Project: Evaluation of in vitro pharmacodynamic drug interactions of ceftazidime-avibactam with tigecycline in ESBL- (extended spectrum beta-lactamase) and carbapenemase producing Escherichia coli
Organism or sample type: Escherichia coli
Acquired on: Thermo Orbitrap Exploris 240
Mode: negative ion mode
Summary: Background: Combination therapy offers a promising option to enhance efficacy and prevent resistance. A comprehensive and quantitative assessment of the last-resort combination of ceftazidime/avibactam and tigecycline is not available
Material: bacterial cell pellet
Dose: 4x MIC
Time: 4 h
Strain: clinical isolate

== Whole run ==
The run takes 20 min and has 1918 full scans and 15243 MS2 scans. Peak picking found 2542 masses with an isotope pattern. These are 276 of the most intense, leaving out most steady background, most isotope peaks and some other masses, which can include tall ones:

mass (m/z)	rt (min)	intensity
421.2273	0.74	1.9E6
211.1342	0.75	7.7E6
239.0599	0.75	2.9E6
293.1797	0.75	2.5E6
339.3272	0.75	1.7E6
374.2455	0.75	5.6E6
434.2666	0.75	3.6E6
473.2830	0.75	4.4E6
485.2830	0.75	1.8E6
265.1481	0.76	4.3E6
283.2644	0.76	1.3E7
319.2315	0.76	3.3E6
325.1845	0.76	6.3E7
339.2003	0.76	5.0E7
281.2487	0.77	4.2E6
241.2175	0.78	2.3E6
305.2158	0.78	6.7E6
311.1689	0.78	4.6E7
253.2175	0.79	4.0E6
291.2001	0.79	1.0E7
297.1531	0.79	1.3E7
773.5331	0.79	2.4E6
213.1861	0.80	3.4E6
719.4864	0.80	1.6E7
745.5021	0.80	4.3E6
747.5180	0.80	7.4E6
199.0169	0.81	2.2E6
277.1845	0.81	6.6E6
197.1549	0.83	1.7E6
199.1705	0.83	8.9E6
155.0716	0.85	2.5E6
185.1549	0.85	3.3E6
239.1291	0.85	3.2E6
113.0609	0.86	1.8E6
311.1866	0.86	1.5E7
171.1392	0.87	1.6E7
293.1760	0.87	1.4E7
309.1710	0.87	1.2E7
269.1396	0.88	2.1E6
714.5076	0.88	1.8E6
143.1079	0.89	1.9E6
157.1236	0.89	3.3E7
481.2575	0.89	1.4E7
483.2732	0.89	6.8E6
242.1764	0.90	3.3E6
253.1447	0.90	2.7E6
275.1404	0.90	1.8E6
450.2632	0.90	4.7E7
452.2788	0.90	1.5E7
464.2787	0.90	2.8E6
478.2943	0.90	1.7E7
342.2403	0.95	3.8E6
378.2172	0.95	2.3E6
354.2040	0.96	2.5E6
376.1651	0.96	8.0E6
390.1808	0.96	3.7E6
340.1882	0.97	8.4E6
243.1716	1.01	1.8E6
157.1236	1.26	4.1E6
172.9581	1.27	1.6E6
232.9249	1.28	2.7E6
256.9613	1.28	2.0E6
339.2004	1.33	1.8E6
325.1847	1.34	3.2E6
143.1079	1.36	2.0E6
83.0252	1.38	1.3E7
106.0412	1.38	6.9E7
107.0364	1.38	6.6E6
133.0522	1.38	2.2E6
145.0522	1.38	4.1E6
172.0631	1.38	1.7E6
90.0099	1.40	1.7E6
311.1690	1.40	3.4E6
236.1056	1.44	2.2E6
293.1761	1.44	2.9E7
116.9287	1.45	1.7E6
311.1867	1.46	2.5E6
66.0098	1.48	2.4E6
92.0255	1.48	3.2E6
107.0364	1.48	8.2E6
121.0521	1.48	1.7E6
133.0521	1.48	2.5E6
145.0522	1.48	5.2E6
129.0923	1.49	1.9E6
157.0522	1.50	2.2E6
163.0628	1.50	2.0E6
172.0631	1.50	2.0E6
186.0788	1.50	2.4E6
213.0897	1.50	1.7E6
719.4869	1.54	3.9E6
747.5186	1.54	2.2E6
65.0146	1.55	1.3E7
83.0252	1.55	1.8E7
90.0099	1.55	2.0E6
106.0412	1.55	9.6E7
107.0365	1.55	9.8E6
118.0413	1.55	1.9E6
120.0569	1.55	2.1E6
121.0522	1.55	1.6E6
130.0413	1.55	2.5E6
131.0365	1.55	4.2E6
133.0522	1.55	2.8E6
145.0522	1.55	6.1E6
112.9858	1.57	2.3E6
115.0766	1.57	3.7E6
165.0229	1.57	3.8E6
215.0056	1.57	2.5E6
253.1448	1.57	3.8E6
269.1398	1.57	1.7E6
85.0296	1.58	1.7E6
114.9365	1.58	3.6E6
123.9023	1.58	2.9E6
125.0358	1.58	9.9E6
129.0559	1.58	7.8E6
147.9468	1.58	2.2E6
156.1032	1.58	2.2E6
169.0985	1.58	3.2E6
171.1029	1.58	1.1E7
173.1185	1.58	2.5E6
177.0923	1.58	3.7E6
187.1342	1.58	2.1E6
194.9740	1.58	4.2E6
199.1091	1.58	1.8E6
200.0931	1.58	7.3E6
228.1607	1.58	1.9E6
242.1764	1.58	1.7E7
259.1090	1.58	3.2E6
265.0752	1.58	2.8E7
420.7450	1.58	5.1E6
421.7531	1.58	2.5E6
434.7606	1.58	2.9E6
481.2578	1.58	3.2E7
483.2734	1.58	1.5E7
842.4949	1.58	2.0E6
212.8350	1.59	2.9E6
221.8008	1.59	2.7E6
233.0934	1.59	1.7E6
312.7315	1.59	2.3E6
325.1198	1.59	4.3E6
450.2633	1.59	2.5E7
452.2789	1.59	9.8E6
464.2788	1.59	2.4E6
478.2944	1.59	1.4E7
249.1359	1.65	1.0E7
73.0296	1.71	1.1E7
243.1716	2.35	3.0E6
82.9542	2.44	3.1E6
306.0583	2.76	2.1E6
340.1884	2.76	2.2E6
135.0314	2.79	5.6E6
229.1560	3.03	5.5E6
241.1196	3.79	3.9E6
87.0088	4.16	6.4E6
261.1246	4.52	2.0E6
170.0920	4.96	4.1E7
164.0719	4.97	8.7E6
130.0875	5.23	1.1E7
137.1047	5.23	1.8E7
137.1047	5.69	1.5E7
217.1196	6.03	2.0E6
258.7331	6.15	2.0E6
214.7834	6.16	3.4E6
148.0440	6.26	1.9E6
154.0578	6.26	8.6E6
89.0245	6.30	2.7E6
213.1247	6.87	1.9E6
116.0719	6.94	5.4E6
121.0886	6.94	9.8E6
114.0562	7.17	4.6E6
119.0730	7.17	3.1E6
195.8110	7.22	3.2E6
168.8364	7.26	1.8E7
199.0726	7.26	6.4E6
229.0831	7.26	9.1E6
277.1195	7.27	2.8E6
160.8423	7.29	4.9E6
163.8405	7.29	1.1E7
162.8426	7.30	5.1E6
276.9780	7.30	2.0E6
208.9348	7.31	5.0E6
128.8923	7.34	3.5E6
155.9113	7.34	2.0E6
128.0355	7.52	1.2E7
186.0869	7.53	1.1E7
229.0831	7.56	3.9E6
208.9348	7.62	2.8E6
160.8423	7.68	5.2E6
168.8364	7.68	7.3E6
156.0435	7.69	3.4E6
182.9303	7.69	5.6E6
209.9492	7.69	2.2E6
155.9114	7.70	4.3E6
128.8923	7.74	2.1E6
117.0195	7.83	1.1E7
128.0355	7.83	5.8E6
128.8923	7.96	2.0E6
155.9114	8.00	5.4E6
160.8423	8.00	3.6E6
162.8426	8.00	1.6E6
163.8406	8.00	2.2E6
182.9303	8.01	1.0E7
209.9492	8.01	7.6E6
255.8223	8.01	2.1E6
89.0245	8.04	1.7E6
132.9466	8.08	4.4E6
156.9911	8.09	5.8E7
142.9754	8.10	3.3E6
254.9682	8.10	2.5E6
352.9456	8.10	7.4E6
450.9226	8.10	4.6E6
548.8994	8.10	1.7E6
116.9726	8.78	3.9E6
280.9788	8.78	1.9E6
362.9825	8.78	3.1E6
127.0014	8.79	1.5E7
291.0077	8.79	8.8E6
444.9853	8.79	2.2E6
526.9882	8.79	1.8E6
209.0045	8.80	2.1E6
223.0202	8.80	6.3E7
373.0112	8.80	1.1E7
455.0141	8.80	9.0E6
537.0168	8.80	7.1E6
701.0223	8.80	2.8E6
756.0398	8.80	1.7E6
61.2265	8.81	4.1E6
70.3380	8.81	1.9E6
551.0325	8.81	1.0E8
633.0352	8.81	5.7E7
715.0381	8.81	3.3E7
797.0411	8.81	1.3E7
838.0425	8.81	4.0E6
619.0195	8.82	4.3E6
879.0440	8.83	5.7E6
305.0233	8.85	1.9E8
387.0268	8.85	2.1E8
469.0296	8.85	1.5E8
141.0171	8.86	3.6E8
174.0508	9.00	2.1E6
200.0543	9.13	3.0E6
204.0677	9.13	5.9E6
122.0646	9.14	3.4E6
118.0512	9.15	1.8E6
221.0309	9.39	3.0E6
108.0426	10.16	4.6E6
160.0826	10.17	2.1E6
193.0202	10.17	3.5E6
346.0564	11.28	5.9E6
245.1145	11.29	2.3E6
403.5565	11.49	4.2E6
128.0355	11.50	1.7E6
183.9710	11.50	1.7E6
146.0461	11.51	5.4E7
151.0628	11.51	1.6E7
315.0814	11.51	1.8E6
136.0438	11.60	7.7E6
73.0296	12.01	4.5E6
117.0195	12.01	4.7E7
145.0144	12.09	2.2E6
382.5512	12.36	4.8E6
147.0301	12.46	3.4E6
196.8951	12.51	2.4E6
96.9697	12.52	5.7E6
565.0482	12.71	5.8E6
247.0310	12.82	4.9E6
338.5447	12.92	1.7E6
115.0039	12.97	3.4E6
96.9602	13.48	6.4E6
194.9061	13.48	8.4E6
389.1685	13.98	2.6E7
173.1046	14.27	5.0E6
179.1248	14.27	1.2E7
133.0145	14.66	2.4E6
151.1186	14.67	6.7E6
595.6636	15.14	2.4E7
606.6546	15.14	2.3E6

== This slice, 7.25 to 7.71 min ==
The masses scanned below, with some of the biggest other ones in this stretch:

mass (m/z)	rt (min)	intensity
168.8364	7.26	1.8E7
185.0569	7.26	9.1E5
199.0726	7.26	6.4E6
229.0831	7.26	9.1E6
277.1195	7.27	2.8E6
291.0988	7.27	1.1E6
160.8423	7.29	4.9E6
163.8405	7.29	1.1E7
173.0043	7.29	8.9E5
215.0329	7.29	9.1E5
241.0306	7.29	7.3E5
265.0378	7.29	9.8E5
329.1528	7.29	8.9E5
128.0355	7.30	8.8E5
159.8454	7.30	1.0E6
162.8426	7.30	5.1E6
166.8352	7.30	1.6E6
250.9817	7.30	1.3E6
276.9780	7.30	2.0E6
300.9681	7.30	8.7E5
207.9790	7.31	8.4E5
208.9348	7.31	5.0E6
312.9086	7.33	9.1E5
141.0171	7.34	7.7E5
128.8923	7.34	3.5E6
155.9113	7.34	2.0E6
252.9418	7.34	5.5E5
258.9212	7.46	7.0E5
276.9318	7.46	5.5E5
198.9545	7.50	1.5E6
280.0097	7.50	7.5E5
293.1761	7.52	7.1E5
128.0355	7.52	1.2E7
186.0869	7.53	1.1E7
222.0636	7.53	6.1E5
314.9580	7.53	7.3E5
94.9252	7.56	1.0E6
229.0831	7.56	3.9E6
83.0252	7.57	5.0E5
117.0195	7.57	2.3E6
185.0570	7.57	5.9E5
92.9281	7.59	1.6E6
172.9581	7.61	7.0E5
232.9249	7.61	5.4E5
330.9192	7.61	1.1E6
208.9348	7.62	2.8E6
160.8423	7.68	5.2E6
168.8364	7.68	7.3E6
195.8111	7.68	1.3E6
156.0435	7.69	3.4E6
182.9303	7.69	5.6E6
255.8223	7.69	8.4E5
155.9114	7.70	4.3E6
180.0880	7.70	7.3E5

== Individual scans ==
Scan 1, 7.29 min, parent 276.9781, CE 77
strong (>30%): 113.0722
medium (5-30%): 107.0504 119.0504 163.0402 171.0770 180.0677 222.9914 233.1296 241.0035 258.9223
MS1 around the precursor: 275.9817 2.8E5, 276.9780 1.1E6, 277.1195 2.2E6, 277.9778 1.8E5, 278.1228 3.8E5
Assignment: Likely inorganic or metal-containing ion. A better scan would help confirm this. Confidence 0.78. The spectrum may be mixed.

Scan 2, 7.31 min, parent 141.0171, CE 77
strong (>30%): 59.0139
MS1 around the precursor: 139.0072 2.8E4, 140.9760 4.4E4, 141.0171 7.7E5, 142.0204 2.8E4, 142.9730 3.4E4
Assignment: Reads as salt cluster ion (C4H6O4Na-). A better scan would help confirm this. Confidence 0.95.

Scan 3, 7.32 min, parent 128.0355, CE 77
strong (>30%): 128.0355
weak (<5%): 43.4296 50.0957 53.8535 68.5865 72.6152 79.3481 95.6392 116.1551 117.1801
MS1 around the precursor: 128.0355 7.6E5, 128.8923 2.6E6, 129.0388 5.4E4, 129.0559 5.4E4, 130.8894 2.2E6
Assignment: Composition C5H6NO3-; not identified further. A better scan would help confirm this.

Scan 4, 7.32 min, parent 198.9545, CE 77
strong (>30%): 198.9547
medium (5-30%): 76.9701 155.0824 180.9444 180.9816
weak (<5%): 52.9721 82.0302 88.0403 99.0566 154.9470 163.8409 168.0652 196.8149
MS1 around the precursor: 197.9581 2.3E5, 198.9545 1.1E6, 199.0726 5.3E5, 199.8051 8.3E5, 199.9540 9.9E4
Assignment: Likely inorganic or metal-containing ion. A better scan would help confirm this. Confidence 0.78.

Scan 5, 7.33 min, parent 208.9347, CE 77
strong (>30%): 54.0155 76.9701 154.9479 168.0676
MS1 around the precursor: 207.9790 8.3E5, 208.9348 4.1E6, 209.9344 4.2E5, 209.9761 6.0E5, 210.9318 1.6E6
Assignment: Likely inorganic or metal-containing ion. A better scan would help confirm this. Confidence 0.72.

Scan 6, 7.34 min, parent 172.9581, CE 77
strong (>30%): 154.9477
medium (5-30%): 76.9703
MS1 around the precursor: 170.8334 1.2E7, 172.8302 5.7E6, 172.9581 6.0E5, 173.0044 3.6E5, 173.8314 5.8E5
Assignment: Likely inorganic or metal-containing ion. A better scan would help confirm this. Confidence 0.78. The spectrum may be mixed.

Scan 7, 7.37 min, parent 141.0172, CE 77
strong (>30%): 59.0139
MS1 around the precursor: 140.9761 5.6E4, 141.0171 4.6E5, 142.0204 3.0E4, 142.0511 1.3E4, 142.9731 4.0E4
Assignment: Reads as salt cluster ion (C4H6O4Na-). A better scan would help confirm this. Confidence 0.95.

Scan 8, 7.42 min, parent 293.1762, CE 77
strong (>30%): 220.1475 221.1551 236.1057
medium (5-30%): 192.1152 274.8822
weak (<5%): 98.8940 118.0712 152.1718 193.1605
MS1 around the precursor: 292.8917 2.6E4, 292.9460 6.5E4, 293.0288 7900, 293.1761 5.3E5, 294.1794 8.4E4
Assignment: The ion is best explained as C17H25O4-.
Fragment ions: 193.1605 C13H21O-; 220.1475 C14H20O2-•; 221.1551 C14H21O2-; 236.1057 C13H16O4-•

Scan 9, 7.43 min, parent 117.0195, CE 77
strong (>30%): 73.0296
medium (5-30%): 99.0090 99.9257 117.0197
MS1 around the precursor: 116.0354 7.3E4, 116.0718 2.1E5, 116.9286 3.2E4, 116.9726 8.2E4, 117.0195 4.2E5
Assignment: Likely formula C4H6O4 ([M-H]-, ion C4H5O4-). Confidence 0.97.
Candidates for C4H6O4 [M-H]-, with the chance of each: Succinic acid, O=C(O)CCC(=O)O (0.37); none of these (0.63)
Fragment ions: 73.0296 C3H5O2-; 99.0090 C4H3O3-; 117.0197 C4H5O4- (precursor)

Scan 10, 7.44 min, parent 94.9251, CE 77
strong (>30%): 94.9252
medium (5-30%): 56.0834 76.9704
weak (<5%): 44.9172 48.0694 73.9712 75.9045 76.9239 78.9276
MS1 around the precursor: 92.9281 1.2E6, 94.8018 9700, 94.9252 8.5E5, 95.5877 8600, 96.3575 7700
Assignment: Likely inorganic or metal-containing ion. Confidence 0.65.

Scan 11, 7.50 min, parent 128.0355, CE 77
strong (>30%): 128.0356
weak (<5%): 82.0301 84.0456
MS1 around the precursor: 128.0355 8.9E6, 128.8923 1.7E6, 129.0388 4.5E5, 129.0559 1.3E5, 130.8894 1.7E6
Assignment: Composition C5H6NO3-; not identified further. Confidence 1.00.
Fragment ions: 82.0301 C4H4NO-; 84.0456 C4H6NO-; 128.0356 C5H6NO3- (precursor)

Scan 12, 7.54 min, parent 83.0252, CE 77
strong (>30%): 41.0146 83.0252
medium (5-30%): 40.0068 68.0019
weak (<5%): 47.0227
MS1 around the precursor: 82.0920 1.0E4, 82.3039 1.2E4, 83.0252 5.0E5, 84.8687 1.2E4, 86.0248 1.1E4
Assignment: Likely formula C3H4N2O ([M-H]-, ion C3H3N2O-). Confidence 0.99.
Candidates for C3H4N2O [M-H]-, with the chance of each: N-cyanoacetamide, CC(=O)NC#N (0.43); none of these (0.57)
Fragment ions: 68.0019 C2N2O-•; 83.0252 C3H3N2O- (precursor)

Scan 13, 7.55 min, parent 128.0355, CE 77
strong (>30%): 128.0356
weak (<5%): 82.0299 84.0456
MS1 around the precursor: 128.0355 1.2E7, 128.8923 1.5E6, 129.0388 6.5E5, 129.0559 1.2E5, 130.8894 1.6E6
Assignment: Composition C5H6NO3-; not identified further. Confidence 1.00. Likely class: Carboxylic acids and derivatives.
Fragment ions: 82.0299 C4H4NO-; 84.0456 C4H6NO-; 128.0356 C5H6NO3- (precursor)

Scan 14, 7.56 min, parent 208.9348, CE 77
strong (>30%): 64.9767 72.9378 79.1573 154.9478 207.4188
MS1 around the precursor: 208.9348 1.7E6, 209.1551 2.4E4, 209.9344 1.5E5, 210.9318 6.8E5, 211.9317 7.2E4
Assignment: Ion formula probably C5H3Cl2N2OS-. A better scan would help confirm this. Much of the strong signal is not assigned to this ion.

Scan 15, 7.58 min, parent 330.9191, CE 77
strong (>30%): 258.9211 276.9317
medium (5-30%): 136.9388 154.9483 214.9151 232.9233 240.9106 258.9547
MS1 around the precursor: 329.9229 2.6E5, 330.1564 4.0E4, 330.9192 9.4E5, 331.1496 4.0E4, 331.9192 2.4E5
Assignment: Likely inorganic or metal-containing ion. Confidence 0.80.

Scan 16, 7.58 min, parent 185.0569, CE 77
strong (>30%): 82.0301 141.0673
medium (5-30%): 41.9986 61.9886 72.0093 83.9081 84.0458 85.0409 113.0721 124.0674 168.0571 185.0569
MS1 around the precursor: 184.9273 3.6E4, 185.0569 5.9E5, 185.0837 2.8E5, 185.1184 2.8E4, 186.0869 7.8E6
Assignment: The ion is best explained as C7H9N2O4-.
Fragment ions: 41.9986 CNO-; 72.0093 C2H2NO2-; 82.0301 C4H4NO-; 84.0458 C4H6NO-; 85.0409 C3H5N2O-; 113.0721 C5H9N2O-; 141.0673 C6H9N2O2-; 185.0569 C7H9N2O4- (precursor)

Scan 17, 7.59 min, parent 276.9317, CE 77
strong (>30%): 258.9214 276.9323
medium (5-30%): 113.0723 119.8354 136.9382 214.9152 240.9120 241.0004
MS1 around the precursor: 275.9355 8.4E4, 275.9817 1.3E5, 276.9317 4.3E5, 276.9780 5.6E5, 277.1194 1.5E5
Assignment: Losses from the precursor: H2O to 258.9214. The spectrum may be mixed.

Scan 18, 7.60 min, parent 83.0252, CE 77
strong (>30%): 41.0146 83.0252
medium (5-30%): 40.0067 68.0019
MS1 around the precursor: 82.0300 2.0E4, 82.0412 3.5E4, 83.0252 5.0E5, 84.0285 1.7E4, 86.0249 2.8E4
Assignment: Likely formula C3H4N2O ([M-H]-, ion C3H3N2O-). Confidence 0.99.
Candidates for C3H4N2O [M-H]-, with the chance of each: N-cyanoacetamide, CC(=O)NC#N (0.43); none of these (0.57)
Fragment ions: 68.0019 C2N2O-•; 83.0252 C3H3N2O- (precursor)

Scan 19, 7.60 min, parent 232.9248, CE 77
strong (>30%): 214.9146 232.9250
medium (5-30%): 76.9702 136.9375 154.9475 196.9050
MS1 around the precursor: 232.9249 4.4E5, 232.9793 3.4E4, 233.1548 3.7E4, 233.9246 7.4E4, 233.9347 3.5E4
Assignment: Likely inorganic or metal-containing ion. Confidence 0.80.

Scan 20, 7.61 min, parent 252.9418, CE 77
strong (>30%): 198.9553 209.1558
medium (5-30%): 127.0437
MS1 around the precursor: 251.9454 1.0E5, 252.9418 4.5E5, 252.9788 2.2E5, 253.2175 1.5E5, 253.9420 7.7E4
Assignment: Likely inorganic or metal-containing ion. A better scan would help confirm this. Confidence 0.78.

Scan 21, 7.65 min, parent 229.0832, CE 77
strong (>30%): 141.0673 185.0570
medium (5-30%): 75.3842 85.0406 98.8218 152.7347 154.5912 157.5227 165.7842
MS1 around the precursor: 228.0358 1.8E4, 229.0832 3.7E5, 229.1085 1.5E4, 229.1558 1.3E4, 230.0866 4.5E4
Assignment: Likely CC(O)C(NC(=O)C1CCC(=O)N1)C(=O)O or a close isomer (C9H14N2O5, [M-H]-). Confidence 0.71.
Fragment ions: 85.0406 C3H5N2O-; 141.0673 C6H9N2O2-; 185.0570 C7H9N2O4-

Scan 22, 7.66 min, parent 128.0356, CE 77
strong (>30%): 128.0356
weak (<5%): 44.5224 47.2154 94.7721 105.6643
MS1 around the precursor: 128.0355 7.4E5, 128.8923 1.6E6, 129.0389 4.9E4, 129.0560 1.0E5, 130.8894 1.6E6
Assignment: Composition C5H6NO3-; not identified further. A better scan would help confirm this.

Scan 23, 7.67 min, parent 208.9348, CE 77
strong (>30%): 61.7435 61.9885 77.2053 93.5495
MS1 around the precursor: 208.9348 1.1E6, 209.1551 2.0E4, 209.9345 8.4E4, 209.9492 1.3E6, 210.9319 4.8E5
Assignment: Ion formula probably C5H3Cl2N2OS-. A better scan would help confirm this. Much of the strong signal is not assigned to this ion.

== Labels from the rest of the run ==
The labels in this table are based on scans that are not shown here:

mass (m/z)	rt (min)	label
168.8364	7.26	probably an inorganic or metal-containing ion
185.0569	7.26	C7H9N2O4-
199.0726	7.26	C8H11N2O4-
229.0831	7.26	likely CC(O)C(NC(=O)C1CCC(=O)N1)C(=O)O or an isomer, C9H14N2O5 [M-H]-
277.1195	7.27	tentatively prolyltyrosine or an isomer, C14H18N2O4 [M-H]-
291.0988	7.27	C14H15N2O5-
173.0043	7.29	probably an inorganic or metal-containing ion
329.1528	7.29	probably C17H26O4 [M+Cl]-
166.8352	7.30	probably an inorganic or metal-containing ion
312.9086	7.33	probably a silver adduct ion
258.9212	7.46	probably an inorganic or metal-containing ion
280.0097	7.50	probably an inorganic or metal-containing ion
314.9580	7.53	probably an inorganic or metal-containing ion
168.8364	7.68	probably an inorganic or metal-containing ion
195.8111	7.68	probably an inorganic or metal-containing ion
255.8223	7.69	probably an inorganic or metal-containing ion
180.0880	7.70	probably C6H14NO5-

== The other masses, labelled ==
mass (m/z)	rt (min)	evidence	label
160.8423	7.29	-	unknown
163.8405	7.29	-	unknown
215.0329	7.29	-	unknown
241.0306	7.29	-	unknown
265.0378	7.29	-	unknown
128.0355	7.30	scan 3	probably C5H6NO3-
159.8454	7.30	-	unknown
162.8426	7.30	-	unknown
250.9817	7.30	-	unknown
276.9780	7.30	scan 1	probably an inorganic or metal-containing ion
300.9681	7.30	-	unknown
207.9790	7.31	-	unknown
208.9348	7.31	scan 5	probably an inorganic or metal-containing ion
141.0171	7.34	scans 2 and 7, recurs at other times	probably a salt cluster ion (perhaps background, or a peak's tail)
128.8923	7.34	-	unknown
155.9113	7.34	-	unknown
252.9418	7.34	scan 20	probably an inorganic or metal-containing ion
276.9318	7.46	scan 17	unknown
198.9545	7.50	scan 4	probably an inorganic or metal-containing ion
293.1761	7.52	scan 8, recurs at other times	C17H25O4- (perhaps background, or a peak's tail)
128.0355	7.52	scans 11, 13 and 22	C5H6NO3-
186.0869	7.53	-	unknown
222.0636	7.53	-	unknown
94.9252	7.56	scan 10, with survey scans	probably an isotope peak of 92.9281
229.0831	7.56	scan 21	likely CC(O)C(NC(=O)C1CCC(=O)N1)C(=O)O or an isomer, C9H14N2O5 [M-H]-
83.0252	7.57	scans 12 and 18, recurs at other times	probably C3H4N2O [M-H]- (perhaps background, or a peak's tail)
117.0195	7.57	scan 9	probably C4H6O4 [M-H]-
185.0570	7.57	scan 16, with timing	C7H9N2O4-, probably an in-source fragment of the molecule that gives 229.0831 (likely CC(O)C(NC(=O)C1CCC(=O)N1)C(=O)O or an isomer)
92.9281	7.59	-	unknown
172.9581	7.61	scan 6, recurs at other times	probably an inorganic or metal-containing ion (perhaps background, or a peak's tail)
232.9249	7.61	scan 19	probably an inorganic or metal-containing ion
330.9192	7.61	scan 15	probably an inorganic or metal-containing ion
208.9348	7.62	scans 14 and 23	tentatively C5H3Cl2N2OS- (the spectrum may be mixed)
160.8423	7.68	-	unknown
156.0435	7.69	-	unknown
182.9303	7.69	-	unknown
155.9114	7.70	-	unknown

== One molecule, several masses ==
- At 7.56 min, 2 masses probably come from one molecule, likely CC(O)C(NC(=O)C1CCC(=O)N1)C(=O)O or an isomer (C9H14N2O5): 229.0831 [M-H]- and 185.0570 fragment.